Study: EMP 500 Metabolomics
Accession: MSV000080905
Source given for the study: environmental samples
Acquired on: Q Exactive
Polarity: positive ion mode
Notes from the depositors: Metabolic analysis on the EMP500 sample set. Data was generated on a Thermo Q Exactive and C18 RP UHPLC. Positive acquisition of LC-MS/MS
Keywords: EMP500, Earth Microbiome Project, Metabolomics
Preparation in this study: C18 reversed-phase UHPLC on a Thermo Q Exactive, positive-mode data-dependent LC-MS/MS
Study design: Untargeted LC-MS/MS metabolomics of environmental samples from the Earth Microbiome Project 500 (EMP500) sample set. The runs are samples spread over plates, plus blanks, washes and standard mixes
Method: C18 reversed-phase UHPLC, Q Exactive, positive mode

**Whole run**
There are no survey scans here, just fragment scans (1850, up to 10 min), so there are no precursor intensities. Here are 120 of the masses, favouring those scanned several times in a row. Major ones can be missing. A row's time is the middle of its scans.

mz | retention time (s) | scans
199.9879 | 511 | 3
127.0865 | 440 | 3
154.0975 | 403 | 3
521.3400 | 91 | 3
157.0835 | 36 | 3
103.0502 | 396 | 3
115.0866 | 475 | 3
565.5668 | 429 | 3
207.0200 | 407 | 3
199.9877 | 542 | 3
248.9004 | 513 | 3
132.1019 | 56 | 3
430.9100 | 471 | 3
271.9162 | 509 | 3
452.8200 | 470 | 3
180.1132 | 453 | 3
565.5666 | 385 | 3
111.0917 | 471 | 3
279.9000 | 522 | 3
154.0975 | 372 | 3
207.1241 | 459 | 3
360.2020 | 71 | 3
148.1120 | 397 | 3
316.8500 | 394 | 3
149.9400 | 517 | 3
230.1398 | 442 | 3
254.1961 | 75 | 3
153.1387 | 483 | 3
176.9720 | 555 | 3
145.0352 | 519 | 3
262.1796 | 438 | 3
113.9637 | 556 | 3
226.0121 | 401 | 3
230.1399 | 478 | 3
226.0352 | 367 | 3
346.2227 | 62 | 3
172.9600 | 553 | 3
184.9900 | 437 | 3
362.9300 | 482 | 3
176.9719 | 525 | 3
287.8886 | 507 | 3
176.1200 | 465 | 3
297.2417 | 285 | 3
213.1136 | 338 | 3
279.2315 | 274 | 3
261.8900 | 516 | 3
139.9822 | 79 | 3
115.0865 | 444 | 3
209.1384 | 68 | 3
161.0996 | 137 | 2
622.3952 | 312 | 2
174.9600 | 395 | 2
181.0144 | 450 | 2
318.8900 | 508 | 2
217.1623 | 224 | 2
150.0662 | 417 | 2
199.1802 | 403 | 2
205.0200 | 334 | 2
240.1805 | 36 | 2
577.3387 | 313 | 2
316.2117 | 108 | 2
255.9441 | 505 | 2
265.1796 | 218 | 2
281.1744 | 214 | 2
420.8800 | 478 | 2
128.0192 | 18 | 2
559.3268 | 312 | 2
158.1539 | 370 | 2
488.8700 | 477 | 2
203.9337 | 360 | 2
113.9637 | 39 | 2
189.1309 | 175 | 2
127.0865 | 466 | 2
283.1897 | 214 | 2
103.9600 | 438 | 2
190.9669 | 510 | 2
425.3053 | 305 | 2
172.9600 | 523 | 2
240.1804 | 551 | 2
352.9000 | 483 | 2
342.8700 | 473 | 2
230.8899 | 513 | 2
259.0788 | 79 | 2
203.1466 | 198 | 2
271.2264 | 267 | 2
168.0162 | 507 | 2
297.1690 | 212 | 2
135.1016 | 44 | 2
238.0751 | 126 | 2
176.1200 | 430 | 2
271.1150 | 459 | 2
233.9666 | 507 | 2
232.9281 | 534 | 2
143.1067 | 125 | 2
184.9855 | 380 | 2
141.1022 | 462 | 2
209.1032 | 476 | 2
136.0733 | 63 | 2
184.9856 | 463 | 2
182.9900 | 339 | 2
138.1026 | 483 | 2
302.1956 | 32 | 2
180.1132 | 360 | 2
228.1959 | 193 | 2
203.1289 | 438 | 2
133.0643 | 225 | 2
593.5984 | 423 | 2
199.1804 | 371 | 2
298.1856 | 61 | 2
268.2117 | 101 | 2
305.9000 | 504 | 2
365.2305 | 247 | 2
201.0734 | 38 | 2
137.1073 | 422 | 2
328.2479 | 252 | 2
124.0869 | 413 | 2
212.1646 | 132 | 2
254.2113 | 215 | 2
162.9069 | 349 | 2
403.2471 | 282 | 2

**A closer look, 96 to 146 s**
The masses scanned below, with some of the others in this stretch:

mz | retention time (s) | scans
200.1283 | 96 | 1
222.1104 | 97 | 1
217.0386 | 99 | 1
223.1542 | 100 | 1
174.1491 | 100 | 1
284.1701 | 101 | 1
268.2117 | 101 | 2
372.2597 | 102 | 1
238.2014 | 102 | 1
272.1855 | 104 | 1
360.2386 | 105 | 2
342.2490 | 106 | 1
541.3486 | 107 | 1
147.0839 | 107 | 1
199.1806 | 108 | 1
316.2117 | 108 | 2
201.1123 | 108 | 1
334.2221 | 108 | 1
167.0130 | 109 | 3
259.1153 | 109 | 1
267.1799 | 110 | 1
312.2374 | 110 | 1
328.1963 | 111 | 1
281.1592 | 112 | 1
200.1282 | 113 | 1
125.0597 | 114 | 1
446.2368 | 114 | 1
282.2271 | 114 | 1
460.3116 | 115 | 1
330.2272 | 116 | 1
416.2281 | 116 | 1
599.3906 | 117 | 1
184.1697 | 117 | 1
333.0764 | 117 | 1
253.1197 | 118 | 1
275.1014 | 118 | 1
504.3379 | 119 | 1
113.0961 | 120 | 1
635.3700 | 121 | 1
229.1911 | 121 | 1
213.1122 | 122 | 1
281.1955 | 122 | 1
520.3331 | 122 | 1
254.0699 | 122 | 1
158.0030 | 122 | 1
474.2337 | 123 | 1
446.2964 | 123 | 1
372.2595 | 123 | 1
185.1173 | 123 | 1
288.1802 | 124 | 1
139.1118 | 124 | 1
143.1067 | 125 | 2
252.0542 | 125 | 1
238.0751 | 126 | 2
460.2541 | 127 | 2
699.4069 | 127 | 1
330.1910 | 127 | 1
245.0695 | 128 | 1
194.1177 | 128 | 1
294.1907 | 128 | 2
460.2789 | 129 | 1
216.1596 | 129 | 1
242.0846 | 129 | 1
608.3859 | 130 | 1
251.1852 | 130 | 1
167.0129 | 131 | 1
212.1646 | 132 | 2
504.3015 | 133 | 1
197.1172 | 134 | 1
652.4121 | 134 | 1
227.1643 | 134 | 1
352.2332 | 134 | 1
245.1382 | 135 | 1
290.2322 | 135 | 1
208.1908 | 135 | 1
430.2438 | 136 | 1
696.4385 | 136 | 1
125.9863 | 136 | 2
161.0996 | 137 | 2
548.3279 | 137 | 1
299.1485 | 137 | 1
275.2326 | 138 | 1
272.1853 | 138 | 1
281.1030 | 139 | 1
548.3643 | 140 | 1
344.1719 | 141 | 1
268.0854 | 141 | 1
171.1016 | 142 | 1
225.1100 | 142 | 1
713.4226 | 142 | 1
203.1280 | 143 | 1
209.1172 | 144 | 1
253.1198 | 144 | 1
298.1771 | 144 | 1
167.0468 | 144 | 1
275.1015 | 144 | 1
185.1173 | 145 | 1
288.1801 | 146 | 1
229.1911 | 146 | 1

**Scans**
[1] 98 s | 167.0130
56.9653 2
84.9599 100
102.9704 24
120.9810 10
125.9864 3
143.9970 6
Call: Likely inorganic or metal-containing ion. Confidence 0.80.

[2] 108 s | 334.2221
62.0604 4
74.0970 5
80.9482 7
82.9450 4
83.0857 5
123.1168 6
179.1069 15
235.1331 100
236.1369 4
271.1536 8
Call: Tentative composition C16H32NO6+. Confidence 0.69.
Peak assignments: 271.1536: C14H23O5+ | 235.1331: C14H19O3+ | 179.1069: C11H15O2+ | 123.1168: C9H15+ | 83.0857: C6H11+

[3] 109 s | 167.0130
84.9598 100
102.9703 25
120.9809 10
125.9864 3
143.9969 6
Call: Likely inorganic or metal-containing ion. Confidence 0.80.

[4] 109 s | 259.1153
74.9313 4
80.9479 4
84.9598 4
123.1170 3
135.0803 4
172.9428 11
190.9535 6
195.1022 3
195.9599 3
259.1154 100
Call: Ion formula C10H20NaO6+; adduct and structure open. This ion alone may not settle the call.

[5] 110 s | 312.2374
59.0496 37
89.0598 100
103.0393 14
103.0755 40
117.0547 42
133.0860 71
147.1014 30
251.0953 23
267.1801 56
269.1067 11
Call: Tentative composition C14H34NO6+. This spectrum alone may not be enough to confirm it. Confidence 0.67.
Peak assignments: 267.1801: C12H27O6+ (C2H7N lost) | 147.1014: C7H15O3+ | 133.0860: C6H13O3+ | 117.0547: C5H9O3+ | 103.0755: C5H11O2+ | 103.0393: C4H7O3+ | 89.0598: C4H9O2+ | 59.0496: C3H7O+

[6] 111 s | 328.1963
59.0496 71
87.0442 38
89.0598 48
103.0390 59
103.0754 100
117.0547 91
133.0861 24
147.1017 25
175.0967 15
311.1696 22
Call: Tentatively COC(=O)COCCOCCOCCOCCOCCO (C13H26O8, [M+NH4]+). Confidence 0.67.
Peak assignments: 311.1696: C13H27O8+ (NH3 lost) | 175.0967: C8H15O4+ | 147.1017: C7H15O3+ | 133.0861: C6H13O3+ | 117.0547: C5H9O3+ | 103.0754: C5H11O2+ | 103.0390: C4H7O3+ | 89.0598: C4H9O2+ | 87.0442: C4H7O2+ | 59.0496: C3H7O+
Chance of each structure for C13H26O8 [M+NH4]+: COC(=O)COCCOCCOCCOCCOCCO, p=0.67 | other, p=0.33

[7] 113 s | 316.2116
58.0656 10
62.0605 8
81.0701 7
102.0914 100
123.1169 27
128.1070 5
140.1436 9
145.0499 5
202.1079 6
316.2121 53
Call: Likely formula C16H29NO5 ([M+H]+, ion C16H30NO5+). Confidence 0.88.
Peak assignments: 316.2121: precursor | 202.1079: C9H16NO4+ | 145.0499: C6H9O4+ | 140.1436: C9H18N+ | 128.1070: C7H14NO+ | 123.1169: C9H15+ | 102.0914: C5H12NO+ | 81.0701: C6H9+ | 62.0605: C2H8NO+ | 58.0656: C3H8N+
Chance of each structure for C16H29NO5 [M+H]+: COC(=O)CCC(=O)OCCN1C(C)(C)CC(O)CC1(C)C, p=0.11 | CC1(C)CC(OC(=O)CCCC(=O)O)CC(C)(C)N1CCO (in silico), p=0.03 | COC(=O)CCC(=O)OC1CC(C)(C)N(CCO)C(C)(C)C1 (in silico), p=0.03 | other, p=0.83

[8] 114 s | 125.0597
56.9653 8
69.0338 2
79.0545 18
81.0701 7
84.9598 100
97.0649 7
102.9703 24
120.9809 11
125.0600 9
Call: Ion formula C7H9O2+; adduct and structure open. May be an in-source fragment. Much of the strong signal is not assigned to this ion.

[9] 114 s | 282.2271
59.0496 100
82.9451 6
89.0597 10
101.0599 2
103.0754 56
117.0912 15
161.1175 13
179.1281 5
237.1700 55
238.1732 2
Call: Tentative composition C13H32NO5+. Confidence 0.70. Class: Organooxygen compounds.
Peak assignments: 237.1700: C11H25O5+ (C2H7N lost) | 179.1281: C8H19O4+ | 117.0912: C6H13O2+ | 103.0754: C5H11O2+ | 89.0597: C4H9O2+ | 59.0496: C3H7O+

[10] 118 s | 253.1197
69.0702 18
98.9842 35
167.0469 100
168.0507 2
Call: Tentative composition C10H22O5P+. Confidence 0.71. Class: Organic phosphoric acids and derivatives.
Peak assignments: 167.0469: C5H12O4P+ (C5H10O lost) | 98.9842: H4O4P+ | 69.0702: C5H9+
Chance of each structure for C10H21O5P [M+H]+: CC(C)(CO)COP1(=O)OCC(C)(C)CO1 (in silico), p=0.14 | CCC(OP1(=O)OCC(C)(C)CO1)C(C)O, p=0.07 | other, p=0.79

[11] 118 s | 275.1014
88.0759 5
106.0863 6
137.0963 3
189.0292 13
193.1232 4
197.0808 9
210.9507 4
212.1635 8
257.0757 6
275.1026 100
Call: Tentative composition C10H21NaO5P+. This ion alone may not settle the call.

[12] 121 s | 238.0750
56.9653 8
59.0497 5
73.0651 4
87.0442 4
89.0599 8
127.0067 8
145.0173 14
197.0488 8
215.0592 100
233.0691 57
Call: Likely metal adduct ion. Confidence 0.54.

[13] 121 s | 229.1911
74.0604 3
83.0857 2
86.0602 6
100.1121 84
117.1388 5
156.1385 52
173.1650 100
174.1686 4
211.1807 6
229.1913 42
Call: [M+H]+ of C12H24N2O2, probably N-[6-(propanoylamino)hexyl]propanamide, CCC(=O)NCCCCCCNC(=O)CC. Confidence 0.74. Class: Carboxylic acids and derivatives.
Peak assignments: 229.1913: precursor | 211.1807: C12H23N2O+ (H2O lost) | 173.1650: C9H21N2O+ (*NCCCCCCNC(=O)CC) | 156.1385: C9H18NO+ (*CCCCCCNC(=O)CC) | 117.1388: C6H17N2+ | 100.1121: C6H14N+ | 86.0602: C4H8NO+ (*CNC(=O)CC)
Chance of each structure for C12H24N2O2 [M+H]+: N-[6-(propanoylamino)hexyl]propanamide, CCC(=O)NCCCCCCNC(=O)CC, p=0.74 | other, p=0.26

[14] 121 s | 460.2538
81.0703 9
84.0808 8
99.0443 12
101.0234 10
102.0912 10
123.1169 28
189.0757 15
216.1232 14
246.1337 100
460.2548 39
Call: Likely formula C22H37NO9 ([M+H]+, ion C22H38NO9+). Confidence 0.87.
Peak assignments: 460.2548: precursor | 246.1337: C11H20NO5+ | 216.1232: C10H18NO4+ | 189.0757: C8H13O5+ | 123.1169: C9H15+ | 102.0912: C5H12NO+ | 101.0234: C4H5O3+ | 99.0443: C5H7O2+ | 84.0808: C5H10N+ | 81.0703: C6H9+
Chance of each structure for C22H37NO9 [M+H]+: COC(=O)CCC(=O)OC1CC(C)(C)N(CCOC(=O)CCC(=O)OCCO)C(C)(C)C1 (in silico), p=0.20 | other, p=0.80

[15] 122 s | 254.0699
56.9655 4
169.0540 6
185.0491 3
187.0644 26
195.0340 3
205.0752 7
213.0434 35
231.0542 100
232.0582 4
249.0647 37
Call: Likely metal adduct ion. Confidence 0.73.

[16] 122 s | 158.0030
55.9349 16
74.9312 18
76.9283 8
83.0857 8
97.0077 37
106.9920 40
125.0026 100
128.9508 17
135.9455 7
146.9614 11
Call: No formula scored well. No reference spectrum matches.

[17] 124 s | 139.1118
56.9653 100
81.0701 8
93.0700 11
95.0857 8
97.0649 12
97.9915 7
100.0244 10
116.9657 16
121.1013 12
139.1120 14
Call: Ion formula C9H15O+; adduct and structure open. Much of the strong signal is not assigned to this ion.

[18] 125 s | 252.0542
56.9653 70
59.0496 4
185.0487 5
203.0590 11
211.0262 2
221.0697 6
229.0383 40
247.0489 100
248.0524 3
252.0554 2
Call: Reads as calcium adduct ion (CaC10H14NO4+). Confidence 0.74.

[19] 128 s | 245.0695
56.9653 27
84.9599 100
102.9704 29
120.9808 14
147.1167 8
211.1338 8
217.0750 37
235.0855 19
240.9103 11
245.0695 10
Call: Losses from the precursor: CO to 217.0750. No formula scored well. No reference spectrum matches.

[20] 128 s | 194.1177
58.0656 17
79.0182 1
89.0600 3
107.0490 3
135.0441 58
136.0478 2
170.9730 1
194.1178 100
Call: Likely formula C11H16NO2 ([M]+, ion C11H16NO2+). Confidence 0.88.
Peak assignments: 194.1178: precursor | 135.0441: C8H7O2+ (C3H9N lost) | 107.0490: C7H7O+ (C4H9NO lost) | 58.0656: C3H8N+
Chance of each structure for C11H16NO2 [M]+: (4-carboxyphenyl)methyl-trimethylazanium, C[N+](C)(C)Cc1ccc(C(=O)O)cc1, p=0.57 | (3-carboxyphenyl)methyl-trimethylazanium, C[N+](C)(C)Cc1cccc(C(=O)O)c1, p=0.06 | other, p=0.37

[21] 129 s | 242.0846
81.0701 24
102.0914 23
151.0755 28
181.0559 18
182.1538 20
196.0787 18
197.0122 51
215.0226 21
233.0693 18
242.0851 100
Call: Losses from the precursor: CH2O2 to 196.0787. By mass alone: 81.0701 C6H9+. No formula scored well. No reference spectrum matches.

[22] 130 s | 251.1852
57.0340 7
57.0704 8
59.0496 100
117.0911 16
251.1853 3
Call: Tentatively Tetrapropylene glycol, CC(O)COC(C)COC(C)COC(C)CO (C12H26O5, [M+H]+). Confidence 0.53.
Peak assignments: 251.1853: precursor | 117.0911: C6H13O2+ | 59.0496: C3H7O+ | 57.0704: C4H9+ | 57.0340: C3H5O+
Chance of each structure for C12H26O5 [M+H]+: Tetrapropylene glycol, CC(O)COC(C)COC(C)COC(C)CO, p=0.53 | CC(O)COCC(C)OC(C)COCC(C)O, p=0.07 | 1-[2-[2-(2-hydroxypropoxy)propoxy]propoxy]propan-2-ol, CC(O)COCC(C)OCC(C)OCC(C)O, p=0.06 | 3-[3-[3-(3-hydroxypropoxy)propoxy]propoxy]propan-1-ol, OCCCOCCCOCCCOCCCO, p=0.04 | other, p=0.30

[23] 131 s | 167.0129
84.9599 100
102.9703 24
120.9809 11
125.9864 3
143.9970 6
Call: Likely inorganic or metal-containing ion. Confidence 0.80.

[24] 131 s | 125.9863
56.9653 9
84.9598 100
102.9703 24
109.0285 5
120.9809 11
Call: Reads as calcium adduct ion (CaC3H4NO2+). Confidence 0.65.

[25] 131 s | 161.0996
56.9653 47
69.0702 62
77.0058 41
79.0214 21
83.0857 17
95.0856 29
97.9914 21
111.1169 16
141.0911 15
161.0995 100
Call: Likely formula C8H16OS ([M+H]+, ion C8H17OS+). Confidence 0.76.
Peak assignments: 161.0995: precursor | 111.1169: C8H15+ (H2OS lost) | 95.0856: C7H11+ | 83.0857: C6H11+ (C2H6OS lost) | 79.0214: C2H7OS+ (C6H10 lost) | 77.0058: C2H5OS+ (C6H12 lost) | 69.0702: C5H9+ (C3H8OS lost)
Chance of each structure for C8H16OS [M+H]+: 3-(Methylthio)heptanal, CCCCC(CC=O)SC, p=0.32 | 5-methyl-1-methylsulfanylhex-4-en-3-ol, CSCCC(O)C=C(C)C, p=0.06 | 3-butyl-1-oxido-2,3,4,5-tetrahydrothiophen-1-ium, CCCCC1CC[S+]([O-])C1, p=0.05 | other, p=0.57

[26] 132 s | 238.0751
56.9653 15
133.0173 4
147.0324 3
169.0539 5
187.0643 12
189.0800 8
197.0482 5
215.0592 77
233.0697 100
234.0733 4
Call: Likely metal adduct ion. Confidence 0.54.

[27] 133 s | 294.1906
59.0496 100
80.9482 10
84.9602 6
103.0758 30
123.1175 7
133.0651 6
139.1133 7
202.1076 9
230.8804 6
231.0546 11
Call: Likely formula C13H24O6 ([M+NH4]+, ion C13H28NO6+). A better scan would help confirm this. Confidence 0.76.
Peak assignments: 133.0651: C9H9O+ | 123.1175: C9H15+ | 103.0758: C5H11O2+ | 59.0496: C3H7O+

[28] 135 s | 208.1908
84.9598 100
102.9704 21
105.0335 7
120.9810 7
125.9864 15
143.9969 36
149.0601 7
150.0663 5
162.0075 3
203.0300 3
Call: Tentative composition C10H26NO3+. This spectrum alone may not be enough to confirm it. Much of the strong signal is not assigned to this ion.

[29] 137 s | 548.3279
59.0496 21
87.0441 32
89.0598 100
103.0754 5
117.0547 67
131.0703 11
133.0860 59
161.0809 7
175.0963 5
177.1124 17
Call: [M+NH4]+ of C23H46O13, probably COC(=O)COCCOCCOCCOCCOCCOCCOCCOCCOCCOCCO. Confidence 0.71. Class: Carboxylic acids and derivatives.
Peak assignments: 177.1124: C8H17O4+ (*CCOCCOCCOCCO) | 175.0963: C8H15O4+ | 161.0809: C7H13O4+ | 133.0860: C6H13O3+ (*CCOCCOCCO) | 131.0703: C6H11O3+ | 117.0547: C5H9O3+ | 103.0754: C5H11O2+ | 89.0598: C4H9O2+ (*CCOCCO) | 87.0441: C4H7O2+ | 59.0496: C3H7O+
Chance of each structure for C23H46O13 [M+NH4]+: COC(=O)COCCOCCOCCOCCOCCOCCOCCOCCOCCOCCO, p=0.71 | O=C(O)CCOCCOCCOCCOCCOCCOCCOCCOCCOCCOCCO, p=0.04 | other, p=0.25

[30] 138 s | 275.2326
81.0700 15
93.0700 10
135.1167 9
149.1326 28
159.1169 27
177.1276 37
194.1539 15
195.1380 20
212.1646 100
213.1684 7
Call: Tentative composition C14H31N2O3+. This ion alone may not settle the call. Confidence 0.76.
Peak assignments: 212.1646: C12H22NO2+ | 194.1539: C12H20NO+ | 149.1326: C11H17+ | 135.1167: C10H15+ | 93.0700: C7H9+ | 81.0700: C6H9+

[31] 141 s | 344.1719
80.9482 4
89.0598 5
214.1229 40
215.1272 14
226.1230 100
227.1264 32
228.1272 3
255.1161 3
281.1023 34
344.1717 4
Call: By mass alone: 89.0598 C4H9O2+. Formula candidates: C16H26NO7+, score 0.10. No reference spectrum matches.

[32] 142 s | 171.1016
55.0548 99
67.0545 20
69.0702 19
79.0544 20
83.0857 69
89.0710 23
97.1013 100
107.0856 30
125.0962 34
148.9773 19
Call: Ion formula C9H15O3+; adduct and structure open. Confidence 1.00.
Peak assignments: 125.0962: C8H13O+ (CH2O2 lost) | 107.0856: C8H11+ (CH2O2 + H2O lost) | 97.1013: C7H13+ (C2H2O3 lost) | 83.0857: C6H11+ (C3H4O3 lost) | 79.0544: C6H7+ (C3H8O3 lost) | 69.0702: C5H9+ | 67.0545: C5H7+ | 55.0548: C4H7+

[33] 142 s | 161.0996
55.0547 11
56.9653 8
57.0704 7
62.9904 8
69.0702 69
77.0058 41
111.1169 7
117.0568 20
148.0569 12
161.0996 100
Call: Likely formula C8H16OS ([M+H]+, ion C8H17OS+). Confidence 0.82.
Peak assignments: 161.0996: precursor | 111.1169: C8H15+ (H2OS lost) | 77.0058: C2H5OS+ (C6H12 lost) | 69.0702: C5H9+ (C3H8OS lost) | 62.9904: CH3OS+ (C7H14 lost) | 57.0704: C4H9+ | 55.0547: C4H7+
Chance of each structure for C8H16OS [M+H]+: 1-sulfinyloctane, CCCCCCCC=S=O, p=0.22 | 3-butyl-1-oxido-2,3,4,5-tetrahydrothiophen-1-ium, CCCCC1CC[S+]([O-])C1, p=0.04 | 2,4,6-trimethylthiane 1-oxide, CC1CC(C)S(=O)C(C)C1, p=0.04 | other, p=0.70

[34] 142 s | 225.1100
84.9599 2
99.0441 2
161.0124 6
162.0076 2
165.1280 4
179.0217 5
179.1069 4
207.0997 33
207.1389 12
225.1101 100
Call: Tentative composition C10H18NaO4+. Confidence 0.53.
Peak assignments: 225.1101: precursor | 207.0997: C10H16NaO3+ (H2O lost) | 99.0441: C5H7O2+

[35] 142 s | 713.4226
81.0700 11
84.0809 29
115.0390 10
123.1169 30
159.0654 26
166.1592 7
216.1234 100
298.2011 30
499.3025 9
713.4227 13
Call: Tentative composition C36H61N2O12+. Confidence 0.67.
Peak assignments: 713.4227: precursor | 499.3025: C25H43N2O8+ | 298.2011: C16H28NO4+ | 216.1234: C10H18NO4+ | 166.1592: C11H20N+ | 159.0654: C7H11O4+ | 123.1169: C9H15+ | 115.0390: C5H7O3+ | 84.0809: C5H10N+ | 81.0700: C6H9+

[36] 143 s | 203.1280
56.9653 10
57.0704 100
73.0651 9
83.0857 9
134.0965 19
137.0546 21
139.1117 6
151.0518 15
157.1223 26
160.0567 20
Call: Ion formula C10H19O4+; adduct and structure open. Confidence 0.97.
Peak assignments: 157.1223: C9H17O2+ (CH2O2 lost) | 139.1117: C9H15O+ (CH2O2 + H2O lost) | 83.0857: C6H11+ | 73.0651: C4H9O+ | 57.0704: C4H9+

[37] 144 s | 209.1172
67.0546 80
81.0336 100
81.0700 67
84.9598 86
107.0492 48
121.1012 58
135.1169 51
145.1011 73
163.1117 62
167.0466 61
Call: Ion formula C12H17O3+; adduct and structure open. Confidence 1.00.
Peak assignments: 163.1117: C11H15O+ (CH2O2 lost) | 145.1011: C11H13+ (CH2O2 + H2O lost) | 135.1169: C10H15+ (C2H2O3 lost) | 121.1012: C9H13+ (C3H4O3 lost) | 107.0492: C7H7O+ | 81.0700: C6H9+ | 81.0336: C5H5O+ | 67.0546: C5H7+

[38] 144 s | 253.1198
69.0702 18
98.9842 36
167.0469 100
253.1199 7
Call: Tentative composition C10H22O5P+. Confidence 0.71.
Peak assignments: 253.1199: precursor | 167.0469: C5H12O4P+ (C5H10O lost) | 98.9842: H4O4P+ | 69.0702: C5H9+
Chance of each structure for C10H21O5P [M+H]+: CC(C)(CO)COP1(=O)OCC(C)(C)CO1 (in silico), p=0.14 | CCC(OP1(=O)OCC(C)(C)CO1)C(C)O, p=0.07 | other, p=0.79

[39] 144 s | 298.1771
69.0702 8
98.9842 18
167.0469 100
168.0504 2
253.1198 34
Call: Tentative composition C17H25NNaO2+. This ion alone may not settle the call. Confidence 0.80.
Peak assignments: 253.1198: C15H18NaO2+ (C2H7N lost) | 167.0469: C10H8NaO+ | 69.0702: C5H9+

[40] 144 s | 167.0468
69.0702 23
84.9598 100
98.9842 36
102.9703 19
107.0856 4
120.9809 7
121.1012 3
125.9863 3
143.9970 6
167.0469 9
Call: Tentative composition C10H8NaO+. This ion alone may not settle the call. Much of the strong signal is not assigned to this ion.

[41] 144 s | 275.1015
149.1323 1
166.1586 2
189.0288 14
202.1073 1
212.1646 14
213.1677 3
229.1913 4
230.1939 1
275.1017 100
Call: Tentative composition C14H15N2O4+. A better scan would help confirm this.

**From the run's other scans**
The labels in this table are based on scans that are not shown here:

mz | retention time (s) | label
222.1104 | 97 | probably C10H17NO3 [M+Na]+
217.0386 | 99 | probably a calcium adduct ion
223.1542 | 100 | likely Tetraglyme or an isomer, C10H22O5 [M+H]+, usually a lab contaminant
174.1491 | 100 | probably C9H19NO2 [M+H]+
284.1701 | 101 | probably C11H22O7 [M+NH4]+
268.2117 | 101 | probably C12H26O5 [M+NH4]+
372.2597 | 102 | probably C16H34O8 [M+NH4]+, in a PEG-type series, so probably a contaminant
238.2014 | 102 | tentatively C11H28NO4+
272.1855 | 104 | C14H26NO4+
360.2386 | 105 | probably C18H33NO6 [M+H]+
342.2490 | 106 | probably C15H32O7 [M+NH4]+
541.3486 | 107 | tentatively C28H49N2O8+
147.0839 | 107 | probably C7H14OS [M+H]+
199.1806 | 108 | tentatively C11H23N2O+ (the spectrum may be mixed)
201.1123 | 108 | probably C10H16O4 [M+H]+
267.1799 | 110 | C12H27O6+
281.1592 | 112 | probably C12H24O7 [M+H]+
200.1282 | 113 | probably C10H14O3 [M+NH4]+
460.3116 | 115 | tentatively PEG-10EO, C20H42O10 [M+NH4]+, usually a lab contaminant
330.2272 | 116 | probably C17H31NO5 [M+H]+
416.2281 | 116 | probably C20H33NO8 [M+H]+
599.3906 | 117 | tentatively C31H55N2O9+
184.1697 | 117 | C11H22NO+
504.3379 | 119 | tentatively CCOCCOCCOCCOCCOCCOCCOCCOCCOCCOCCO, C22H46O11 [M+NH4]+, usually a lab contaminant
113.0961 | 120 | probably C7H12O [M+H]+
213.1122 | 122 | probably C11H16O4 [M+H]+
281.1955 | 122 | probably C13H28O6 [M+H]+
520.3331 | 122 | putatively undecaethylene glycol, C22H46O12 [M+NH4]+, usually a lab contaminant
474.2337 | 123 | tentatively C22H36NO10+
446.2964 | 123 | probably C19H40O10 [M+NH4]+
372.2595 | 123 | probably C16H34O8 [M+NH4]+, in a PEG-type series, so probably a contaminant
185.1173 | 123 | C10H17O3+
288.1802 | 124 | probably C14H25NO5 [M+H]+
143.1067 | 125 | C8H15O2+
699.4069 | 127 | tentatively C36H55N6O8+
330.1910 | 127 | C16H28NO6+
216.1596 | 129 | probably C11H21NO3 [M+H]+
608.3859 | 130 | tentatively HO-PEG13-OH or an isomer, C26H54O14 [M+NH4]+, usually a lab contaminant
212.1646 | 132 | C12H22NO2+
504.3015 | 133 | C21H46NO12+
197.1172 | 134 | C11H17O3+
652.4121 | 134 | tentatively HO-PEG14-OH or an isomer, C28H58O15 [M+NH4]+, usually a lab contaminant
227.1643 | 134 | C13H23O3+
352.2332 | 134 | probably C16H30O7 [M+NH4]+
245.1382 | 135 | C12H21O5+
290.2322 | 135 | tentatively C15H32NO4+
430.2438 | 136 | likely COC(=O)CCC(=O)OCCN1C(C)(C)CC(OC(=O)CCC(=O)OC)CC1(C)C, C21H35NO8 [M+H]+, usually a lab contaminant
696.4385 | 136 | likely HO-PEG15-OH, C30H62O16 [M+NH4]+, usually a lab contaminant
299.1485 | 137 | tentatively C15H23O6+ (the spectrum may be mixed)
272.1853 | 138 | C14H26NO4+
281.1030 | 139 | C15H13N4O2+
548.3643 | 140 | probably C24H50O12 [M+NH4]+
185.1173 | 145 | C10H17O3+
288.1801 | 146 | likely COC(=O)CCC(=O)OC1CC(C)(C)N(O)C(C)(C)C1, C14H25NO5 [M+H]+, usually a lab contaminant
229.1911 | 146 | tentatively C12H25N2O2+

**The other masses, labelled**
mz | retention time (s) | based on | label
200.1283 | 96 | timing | probably [M+H]+ of the molecule that gives 222.1104 (C10H17NO3)
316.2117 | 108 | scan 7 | probably C16H29NO5 [M+H]+
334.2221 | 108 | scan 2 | tentatively C16H32NO6+
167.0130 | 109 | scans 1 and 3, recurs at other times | probably an inorganic or metal-containing ion (perhaps background, or a peak's tail)
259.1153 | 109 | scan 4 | probably C10H20NaO6+
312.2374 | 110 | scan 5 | tentatively C14H34NO6+
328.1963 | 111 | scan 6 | tentatively COC(=O)COCCOCCOCCOCCOCCO, C13H26O8 [M+NH4]+, usually a lab contaminant
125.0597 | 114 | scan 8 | probably C7H9O2+ (the spectrum may be mixed)
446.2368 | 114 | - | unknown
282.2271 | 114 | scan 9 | tentatively C13H32NO5+
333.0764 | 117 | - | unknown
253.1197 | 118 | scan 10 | tentatively C10H22O5P+
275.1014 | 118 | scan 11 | tentatively C10H21NaO5P+
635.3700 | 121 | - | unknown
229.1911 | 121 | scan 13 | likely N-[6-(propanoylamino)hexyl]propanamide, C12H24N2O2 [M+H]+
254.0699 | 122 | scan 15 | probably a metal adduct ion
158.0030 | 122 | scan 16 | unknown
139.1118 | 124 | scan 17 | probably C9H15O+ (the spectrum may be mixed)
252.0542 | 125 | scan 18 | probably a calcium adduct ion
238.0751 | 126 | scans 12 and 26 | probably a metal adduct ion
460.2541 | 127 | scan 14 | probably C22H37NO9 [M+H]+
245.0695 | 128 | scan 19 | unknown
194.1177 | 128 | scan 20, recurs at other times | probably C11H16NO2 [M]+ (perhaps background, or a peak's tail)
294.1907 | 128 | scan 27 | probably C13H24O6 [M+NH4]+
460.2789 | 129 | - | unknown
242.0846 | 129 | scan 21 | unknown
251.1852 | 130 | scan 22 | tentatively Tetrapropylene glycol, C12H26O5 [M+H]+, usually a lab contaminant
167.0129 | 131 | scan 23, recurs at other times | probably an inorganic or metal-containing ion (perhaps background, or a peak's tail)
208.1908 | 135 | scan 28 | tentatively C10H26NO3+ (the spectrum may be mixed)
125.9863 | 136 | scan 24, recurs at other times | probably a calcium adduct ion (perhaps background, or a peak's tail)
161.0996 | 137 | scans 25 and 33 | probably C8H16OS [M+H]+
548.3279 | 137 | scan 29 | likely COC(=O)COCCOCCOCCOCCOCCOCCOCCOCCOCCOCCO, C23H46O13 [M+NH4]+, usually a lab contaminant
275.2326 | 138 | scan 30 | tentatively C14H31N2O3+
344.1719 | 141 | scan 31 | unknown
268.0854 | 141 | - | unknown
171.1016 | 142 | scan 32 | C9H15O3+
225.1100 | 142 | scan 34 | tentatively C10H18NaO4+
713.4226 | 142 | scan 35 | tentatively C36H61N2O12+
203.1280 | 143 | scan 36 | C10H19O4+
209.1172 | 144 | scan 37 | C12H17O3+
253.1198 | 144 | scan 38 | tentatively C10H22O5P+
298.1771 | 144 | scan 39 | tentatively C17H25NNaO2+
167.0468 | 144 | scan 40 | tentatively C10H8NaO+ (the spectrum may be mixed)
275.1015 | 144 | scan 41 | tentatively C14H15N2O4+

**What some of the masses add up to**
- At 97 s, 2 masses probably come from one molecule, C10H17NO3: 222.1104 [M+Na]+ and 200.1283 [M+H]+.